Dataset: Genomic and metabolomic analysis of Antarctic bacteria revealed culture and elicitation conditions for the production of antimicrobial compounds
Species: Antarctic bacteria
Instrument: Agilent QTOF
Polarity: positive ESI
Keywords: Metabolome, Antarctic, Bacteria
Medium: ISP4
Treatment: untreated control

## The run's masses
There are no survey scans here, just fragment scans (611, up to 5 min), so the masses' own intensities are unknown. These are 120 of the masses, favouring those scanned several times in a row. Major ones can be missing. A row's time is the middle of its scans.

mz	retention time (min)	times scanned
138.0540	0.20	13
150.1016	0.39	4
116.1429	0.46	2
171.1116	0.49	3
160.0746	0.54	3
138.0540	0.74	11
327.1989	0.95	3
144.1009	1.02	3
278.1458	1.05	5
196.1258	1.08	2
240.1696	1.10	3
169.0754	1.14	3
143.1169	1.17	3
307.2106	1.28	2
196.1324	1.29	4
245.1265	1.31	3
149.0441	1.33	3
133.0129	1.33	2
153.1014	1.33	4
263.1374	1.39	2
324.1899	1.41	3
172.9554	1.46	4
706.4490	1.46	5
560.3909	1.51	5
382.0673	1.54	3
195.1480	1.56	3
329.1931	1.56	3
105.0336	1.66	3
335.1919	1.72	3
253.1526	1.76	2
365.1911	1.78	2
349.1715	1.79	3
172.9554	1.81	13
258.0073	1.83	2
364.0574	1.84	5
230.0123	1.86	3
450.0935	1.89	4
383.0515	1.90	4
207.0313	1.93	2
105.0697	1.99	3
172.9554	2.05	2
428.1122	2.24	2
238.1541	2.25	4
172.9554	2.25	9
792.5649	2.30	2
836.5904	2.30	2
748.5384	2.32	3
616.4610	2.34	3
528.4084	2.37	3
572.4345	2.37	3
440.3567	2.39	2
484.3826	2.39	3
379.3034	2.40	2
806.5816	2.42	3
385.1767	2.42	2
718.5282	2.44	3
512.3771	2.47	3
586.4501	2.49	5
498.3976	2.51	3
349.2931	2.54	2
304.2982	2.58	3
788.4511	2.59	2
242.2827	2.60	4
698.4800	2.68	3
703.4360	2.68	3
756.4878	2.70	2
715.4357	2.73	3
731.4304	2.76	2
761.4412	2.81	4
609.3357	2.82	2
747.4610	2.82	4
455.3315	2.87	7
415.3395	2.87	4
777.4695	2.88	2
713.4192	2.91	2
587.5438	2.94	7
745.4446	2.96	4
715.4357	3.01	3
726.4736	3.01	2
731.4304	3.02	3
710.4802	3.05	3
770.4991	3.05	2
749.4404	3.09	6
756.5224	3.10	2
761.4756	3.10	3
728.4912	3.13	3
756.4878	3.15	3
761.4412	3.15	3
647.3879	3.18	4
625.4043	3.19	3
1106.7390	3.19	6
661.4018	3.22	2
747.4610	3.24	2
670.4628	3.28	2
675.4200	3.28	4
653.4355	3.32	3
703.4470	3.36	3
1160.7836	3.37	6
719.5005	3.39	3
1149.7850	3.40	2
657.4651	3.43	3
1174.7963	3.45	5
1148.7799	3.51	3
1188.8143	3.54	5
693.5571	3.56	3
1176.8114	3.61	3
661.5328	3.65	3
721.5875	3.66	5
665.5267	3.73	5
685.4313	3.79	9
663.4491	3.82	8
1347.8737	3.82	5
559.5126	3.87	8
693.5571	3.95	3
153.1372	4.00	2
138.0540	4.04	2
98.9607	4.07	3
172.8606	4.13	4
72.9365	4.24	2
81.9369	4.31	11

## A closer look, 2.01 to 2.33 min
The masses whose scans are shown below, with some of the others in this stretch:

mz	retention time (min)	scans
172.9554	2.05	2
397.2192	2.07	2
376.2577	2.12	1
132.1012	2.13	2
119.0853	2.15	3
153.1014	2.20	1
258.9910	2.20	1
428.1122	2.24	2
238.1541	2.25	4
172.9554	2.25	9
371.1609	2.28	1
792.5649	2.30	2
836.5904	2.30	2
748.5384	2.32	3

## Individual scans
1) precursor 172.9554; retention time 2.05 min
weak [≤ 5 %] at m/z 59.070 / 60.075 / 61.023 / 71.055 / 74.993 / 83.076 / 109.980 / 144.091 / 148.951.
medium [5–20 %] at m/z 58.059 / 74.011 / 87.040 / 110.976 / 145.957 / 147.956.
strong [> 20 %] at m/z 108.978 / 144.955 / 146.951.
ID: Ion formula probably C7H3Cl2O+. A better scan would help confirm this. Some main peaks are unassigned, so the spectrum may be mixed.

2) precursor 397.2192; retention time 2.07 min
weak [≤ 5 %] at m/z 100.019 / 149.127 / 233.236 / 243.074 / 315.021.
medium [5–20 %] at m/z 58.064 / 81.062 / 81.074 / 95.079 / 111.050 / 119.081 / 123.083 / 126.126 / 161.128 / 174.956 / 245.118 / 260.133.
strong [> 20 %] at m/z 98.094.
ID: By mass alone: 126.126 C8H16N+, 58.064 C3H8N+.

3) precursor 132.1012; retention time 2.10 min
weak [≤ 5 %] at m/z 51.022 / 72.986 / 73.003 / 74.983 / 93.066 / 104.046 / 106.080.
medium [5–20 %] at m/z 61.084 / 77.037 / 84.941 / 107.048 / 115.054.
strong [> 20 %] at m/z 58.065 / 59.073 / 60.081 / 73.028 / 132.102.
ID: Ion C6H14NO2+, likely [M+H]+ of C6H13NO2; structure open.
Possible structures for C6H13NO2 [M+H]+ (probability): Beta-alanine betaine, C[N+](C)(C)CCC(=O)[O-] (55%); none of these (45%)
Assigned peaks: 132.102: precursor; 73.028: C3H5O2+ loss of C3H9N; 60.081: C3H10N+ loss of C3H4O2; 58.065: C3H8N+ loss of C3H6O2

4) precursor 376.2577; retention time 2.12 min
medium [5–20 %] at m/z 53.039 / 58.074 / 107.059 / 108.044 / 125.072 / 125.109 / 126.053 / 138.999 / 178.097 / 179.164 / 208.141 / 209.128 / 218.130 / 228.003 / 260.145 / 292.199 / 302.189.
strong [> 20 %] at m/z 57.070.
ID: Likely CC(C)(C)C(=O)Nc1cc(NC(=O)C(C)(C)C)cc(NC(=O)C(C)(C)C)c1 (C21H33N3O3, [M+H]+).
Possible structures for C21H33N3O3 [M+H]+ (probability): CC(C)(C)C(=O)Nc1cc(NC(=O)C(C)(C)C)cc(NC(=O)C(C)(C)C)c1 (71%); none of these (29%)
Assigned peaks: 292.199: C16H26N3O2+ loss of C5H8O; 209.128: C11H17N2O2+ loss of C10H17NO; 178.097: C9H12N3O+ loss of C12H22O2; 125.072: C6H9N2O+; 108.044: C6H6NO+; 107.059: C6H7N2+; 57.070: C4H9+; 53.039: C4H5+

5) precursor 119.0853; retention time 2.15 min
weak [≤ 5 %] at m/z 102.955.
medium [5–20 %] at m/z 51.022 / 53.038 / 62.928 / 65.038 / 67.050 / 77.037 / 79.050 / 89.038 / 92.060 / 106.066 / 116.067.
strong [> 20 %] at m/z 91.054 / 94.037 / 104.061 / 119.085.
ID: Composition C9H11+; not identified further.
Assigned peaks: 119.085: precursor; 91.054: C7H7+ loss of C2H4; 89.038: C7H5+ loss of C2H6; 77.037: C6H5+ loss of C3H6; 65.038: C5H5+ loss of C4H6; 53.038: C4H5+ loss of C5H6; 51.022: C4H3+ loss of C5H8

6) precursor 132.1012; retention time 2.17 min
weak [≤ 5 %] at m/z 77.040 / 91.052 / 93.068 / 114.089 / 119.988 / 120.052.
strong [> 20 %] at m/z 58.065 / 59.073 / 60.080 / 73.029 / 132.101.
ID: Composition C6H14NO2+; not identified further. Likely class: Organonitrogen compounds.
Possible structures for C6H13NO2 [M+H]+ (probability): Beta-alanine betaine, C[N+](C)(C)CCC(=O)[O-] (45%); none of these (55%)
Assigned peaks: 132.101: precursor; 73.029: C3H5O2+ loss of C3H9N; 60.080: C3H10N+ loss of C3H4O2; 58.065: C3H8N+ loss of C3H6O2

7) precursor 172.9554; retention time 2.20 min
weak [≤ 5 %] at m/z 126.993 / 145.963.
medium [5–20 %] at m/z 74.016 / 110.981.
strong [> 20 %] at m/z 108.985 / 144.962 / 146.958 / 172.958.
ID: Reads as inorganic or metal-containing ion.

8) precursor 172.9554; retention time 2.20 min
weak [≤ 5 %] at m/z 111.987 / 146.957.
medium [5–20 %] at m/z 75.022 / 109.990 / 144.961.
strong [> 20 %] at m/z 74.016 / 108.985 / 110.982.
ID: Ion formula probably C7H3Cl2O+.
Possible structures for C7H4Cl2O2 [M+H-H2O]+ (probability): 2,6-dichlorobenzoic acid, O=C(O)c1c(Cl)cccc1Cl (45%); none of these (55%)
Assigned peaks: 144.961: C6H3Cl2+ loss of CO

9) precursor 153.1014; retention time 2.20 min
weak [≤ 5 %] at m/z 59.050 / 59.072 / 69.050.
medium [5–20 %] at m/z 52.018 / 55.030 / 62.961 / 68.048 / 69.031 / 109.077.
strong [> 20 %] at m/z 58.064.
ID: Ion C8H13N2O+, likely [M+H]+ of C8H12N2O; structure open.
Assigned peaks: 109.077: C6H9N2+ loss of C2H4O; 68.048: C4H6N+ loss of C4H7NO; 58.064: C3H8N+ loss of C5H5NO; 55.030: C2H3N2+ loss of C6H10O; 52.018: C3H2N+ loss of C5H11NO

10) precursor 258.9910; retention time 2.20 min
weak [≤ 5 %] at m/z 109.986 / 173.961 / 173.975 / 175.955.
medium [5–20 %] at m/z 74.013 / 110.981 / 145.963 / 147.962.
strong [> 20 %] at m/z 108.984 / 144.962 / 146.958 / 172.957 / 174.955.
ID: Reads as metal adduct ion.

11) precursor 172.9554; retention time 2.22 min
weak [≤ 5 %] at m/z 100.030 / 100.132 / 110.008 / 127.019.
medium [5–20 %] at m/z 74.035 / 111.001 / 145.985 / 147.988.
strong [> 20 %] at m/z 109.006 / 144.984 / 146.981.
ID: Reads as inorganic or metal-containing ion.

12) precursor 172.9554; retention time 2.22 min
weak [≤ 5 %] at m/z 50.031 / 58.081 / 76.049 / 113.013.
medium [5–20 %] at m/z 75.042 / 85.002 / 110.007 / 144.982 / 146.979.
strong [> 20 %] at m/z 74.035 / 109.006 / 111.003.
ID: Reads as inorganic or metal-containing ion. A better scan would help confirm this.

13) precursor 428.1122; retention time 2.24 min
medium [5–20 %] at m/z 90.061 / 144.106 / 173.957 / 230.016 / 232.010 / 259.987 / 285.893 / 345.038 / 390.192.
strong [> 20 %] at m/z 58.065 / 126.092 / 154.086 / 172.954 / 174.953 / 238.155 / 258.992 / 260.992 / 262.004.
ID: Ion C19H24Cl2N3O4+, likely [M+H]+ of C19H23Cl2N3O4; structure open.
Assigned peaks: 345.038: C14H15Cl2N2O4+ loss of C5H9N; 262.004: C10H10Cl2NO3+ loss of C9H14N2O; 259.987: C10H8Cl2NO3+ loss of C9H16N2O; 258.992: C11H9Cl2O3+ loss of C8H15N3O; 238.155: C12H20N3O2+ loss of C7H4Cl2O2; 232.010: C7H7ClN3O4+ loss of C12H17Cl; 174.953: C4ClN2O4+; 172.954: C7H3Cl2O+; 154.086: C8H12NO2+; 126.092: C7H12NO+; 58.065: C3H8N+

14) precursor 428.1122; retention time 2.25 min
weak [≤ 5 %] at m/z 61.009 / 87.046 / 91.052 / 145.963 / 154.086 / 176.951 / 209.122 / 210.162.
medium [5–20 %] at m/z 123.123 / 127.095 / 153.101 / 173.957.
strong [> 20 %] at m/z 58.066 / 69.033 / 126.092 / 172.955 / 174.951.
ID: Ion formula probably C19H24Cl2N3O4+.
Assigned peaks: 176.951: C6H3Cl2O2+; 172.955: C7H3Cl2O+; 153.101: C8H13N2O+; 126.092: C7H12NO+; 69.033: C4H5O+; 58.066: C3H8N+

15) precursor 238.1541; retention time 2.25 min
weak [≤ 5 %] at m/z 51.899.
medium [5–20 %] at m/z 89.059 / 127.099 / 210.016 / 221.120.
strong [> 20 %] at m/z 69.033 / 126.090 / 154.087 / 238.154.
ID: Ion formula probably C12H20N3O2+.
Assigned peaks: 238.154: precursor; 126.090: C7H12NO+ loss of C5H8N2O; 69.033: C4H5O+ loss of C8H15N3O

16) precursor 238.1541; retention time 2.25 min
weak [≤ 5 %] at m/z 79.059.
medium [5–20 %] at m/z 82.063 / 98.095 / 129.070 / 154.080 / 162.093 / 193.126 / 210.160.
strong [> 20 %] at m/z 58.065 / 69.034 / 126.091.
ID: Candidate ion formulas, none certain: C12H20N3O2+, score 0.69. Top candidate: [M+H]+ of C12H19N3O2. If C12H20N3O2+: fragment formulas: 210.160 C11H20N3O+, 129.070 C10H9+, 126.091 C7H12NO+, 98.095 C6H12N+, 82.063 C5H8N+, 69.034 C4H5O+, 58.065 C3H8N+.

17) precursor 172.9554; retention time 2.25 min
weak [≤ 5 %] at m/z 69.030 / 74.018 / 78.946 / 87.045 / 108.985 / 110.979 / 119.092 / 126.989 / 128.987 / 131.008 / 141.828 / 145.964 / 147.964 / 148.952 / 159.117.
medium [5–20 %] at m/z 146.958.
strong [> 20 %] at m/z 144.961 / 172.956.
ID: Reads as inorganic or metal-containing ion.

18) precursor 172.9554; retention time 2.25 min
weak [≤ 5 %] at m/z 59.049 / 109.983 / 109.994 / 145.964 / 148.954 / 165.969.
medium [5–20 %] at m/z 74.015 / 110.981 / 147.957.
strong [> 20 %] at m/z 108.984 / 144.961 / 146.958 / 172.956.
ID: Reads as inorganic or metal-containing ion.

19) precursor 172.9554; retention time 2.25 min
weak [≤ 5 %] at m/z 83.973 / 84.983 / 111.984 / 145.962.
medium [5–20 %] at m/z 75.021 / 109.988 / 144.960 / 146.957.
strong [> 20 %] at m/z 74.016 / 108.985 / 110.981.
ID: Ion formula probably C7H3Cl2O+.
Possible structures for C7H4Cl2O2 [M+H-H2O]+ (probability): 2,6-dichlorobenzoic acid, O=C(O)c1c(Cl)cccc1Cl (45%); none of these (55%)
Assigned peaks: 144.960: C6H3Cl2+ loss of CO

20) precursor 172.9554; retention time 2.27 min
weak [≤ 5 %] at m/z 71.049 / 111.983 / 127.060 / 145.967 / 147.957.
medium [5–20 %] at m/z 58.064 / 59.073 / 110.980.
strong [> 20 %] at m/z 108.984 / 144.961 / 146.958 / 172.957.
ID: Reads as inorganic or metal-containing ion.

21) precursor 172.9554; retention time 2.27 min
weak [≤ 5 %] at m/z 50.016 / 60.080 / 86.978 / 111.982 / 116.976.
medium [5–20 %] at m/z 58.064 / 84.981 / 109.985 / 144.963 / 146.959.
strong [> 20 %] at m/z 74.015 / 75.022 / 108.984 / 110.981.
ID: Ion formula probably C7H3Cl2O+.
Possible structures for C7H4Cl2O2 [M+H-H2O]+ (probability): 2,6-dichlorobenzoic acid, O=C(O)c1c(Cl)cccc1Cl (45%); none of these (55%)

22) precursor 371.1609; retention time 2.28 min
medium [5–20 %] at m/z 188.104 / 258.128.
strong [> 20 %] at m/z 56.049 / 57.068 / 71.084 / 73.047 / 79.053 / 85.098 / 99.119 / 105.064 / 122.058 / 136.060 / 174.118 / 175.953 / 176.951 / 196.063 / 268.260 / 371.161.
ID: By mass alone: 105.064 C3H9N2O2+, 71.084 C5H11+, 57.068 C4H9+, 56.049 C3H6N+.

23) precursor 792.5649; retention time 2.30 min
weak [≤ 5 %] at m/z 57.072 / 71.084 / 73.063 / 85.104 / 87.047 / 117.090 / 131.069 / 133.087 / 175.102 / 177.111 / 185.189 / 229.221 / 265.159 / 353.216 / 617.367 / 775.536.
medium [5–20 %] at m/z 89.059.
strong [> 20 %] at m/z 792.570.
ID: [M+NH4]+ of C38H78O15; a weak lead is CCCCCCCCCCOCCOCCOCCOCCOCCOCCOCCOCCOCCOCCOCCOCCOCCOCCO or something close to it.
Assigned peaks: 792.570: precursor; 775.536: C38H79O15+ loss of NH3; 353.216: C16H33O8+; 265.159: C19H21O+; 185.189: C12H25O+; 177.111: C8H17O4+; 133.087: C6H13O3+; 131.069: C6H11O3+; 117.090: C6H13O2+; 89.059: C4H9O2+; 73.063: C4H9O+; 71.084: C5H11+

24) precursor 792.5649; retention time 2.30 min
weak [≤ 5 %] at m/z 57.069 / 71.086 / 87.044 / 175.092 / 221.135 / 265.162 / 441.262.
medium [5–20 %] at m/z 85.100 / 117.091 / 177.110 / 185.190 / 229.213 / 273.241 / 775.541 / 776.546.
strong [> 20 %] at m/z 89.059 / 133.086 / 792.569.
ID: Ion C38H82NO15+, likely [M+NH4]+ of C38H78O15; structure open.
Possible structures for C38H78O15 [M+NH4]+ (probability): CCCCCCCCCCOCCOCCOCCOCCOCCOCCOCCOCCOCCOCCOCCOCCOCCOCCO (49%); none of these (51%)
Assigned peaks: 792.569: precursor; 775.541: C38H79O15+ loss of NH3; 273.241: C16H33O3+; 265.162: C12H25O6+; 229.213: C14H29O2+; 221.135: C10H21O5+; 185.190: C12H25O+; 177.110: C8H17O4+; 133.086: C6H13O3+; 117.091: C6H13O2+; 89.059: C4H9O2+; 87.044: C4H7O2+; 85.100: C6H13+; 71.086: C5H11+; 57.069: C4H9+

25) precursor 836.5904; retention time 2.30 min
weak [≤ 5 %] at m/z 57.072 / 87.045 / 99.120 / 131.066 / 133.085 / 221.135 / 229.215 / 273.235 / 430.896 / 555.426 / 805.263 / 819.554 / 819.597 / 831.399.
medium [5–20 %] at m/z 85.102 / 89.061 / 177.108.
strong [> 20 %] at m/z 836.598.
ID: Ion formula probably C40H86NO16+. A better scan would help confirm this.

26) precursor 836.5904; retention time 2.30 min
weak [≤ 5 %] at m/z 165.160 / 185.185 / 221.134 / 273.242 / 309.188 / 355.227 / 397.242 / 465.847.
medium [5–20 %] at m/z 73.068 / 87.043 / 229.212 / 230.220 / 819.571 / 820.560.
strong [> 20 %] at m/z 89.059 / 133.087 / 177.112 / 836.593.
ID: Ion formula probably C40H86NO16+. Likely class: Organooxygen compounds.
Assigned peaks: 836.593: precursor; 820.560: C39H82NO16+ loss of CH4; 819.571: C40H83O16+ loss of NH3; 397.242: C18H37O9+; 355.227: C23H31O3+; 309.188: C14H29O7+; 273.242: C16H33O3+; 221.134: C17H17+; 177.112: C8H17O4+; 133.087: C6H13O3+; 89.059: C4H9O2+; 87.043: C4H7O2+

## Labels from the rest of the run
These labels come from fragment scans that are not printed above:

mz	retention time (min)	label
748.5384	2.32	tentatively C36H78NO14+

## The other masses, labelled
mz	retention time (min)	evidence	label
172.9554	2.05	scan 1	tentatively C7H3Cl2O+ (the spectrum may be mixed)
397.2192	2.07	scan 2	unlabelled
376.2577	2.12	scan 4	likely CC(C)(C)C(=O)Nc1cc(NC(=O)C(C)(C)C)cc(NC(=O)C(C)(C)C)c1, C21H33N3O3 [M+H]+, usually a lab contaminant
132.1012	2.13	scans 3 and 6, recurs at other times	probably C6H13NO2 [M+H]+ (perhaps background, or a peak's tail)
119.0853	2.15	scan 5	C9H11+
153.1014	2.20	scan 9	probably C8H12N2O [M+H]+
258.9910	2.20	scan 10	probably a metal adduct ion
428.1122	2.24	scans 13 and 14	probably C19H23Cl2N3O4 [M+H]+
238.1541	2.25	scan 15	tentatively C12H20N3O2+
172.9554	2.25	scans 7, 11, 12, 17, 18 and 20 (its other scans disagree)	probably an inorganic or metal-containing ion
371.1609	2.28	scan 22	unlabelled
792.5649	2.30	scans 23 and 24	tentatively CCCCCCCCCCOCCOCCOCCOCCOCCOCCOCCOCCOCCOCCOCCOCCOCCOCCO or an isomer, C38H78O15 [M+NH4]+, usually a lab contaminant
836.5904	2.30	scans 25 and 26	tentatively C40H86NO16+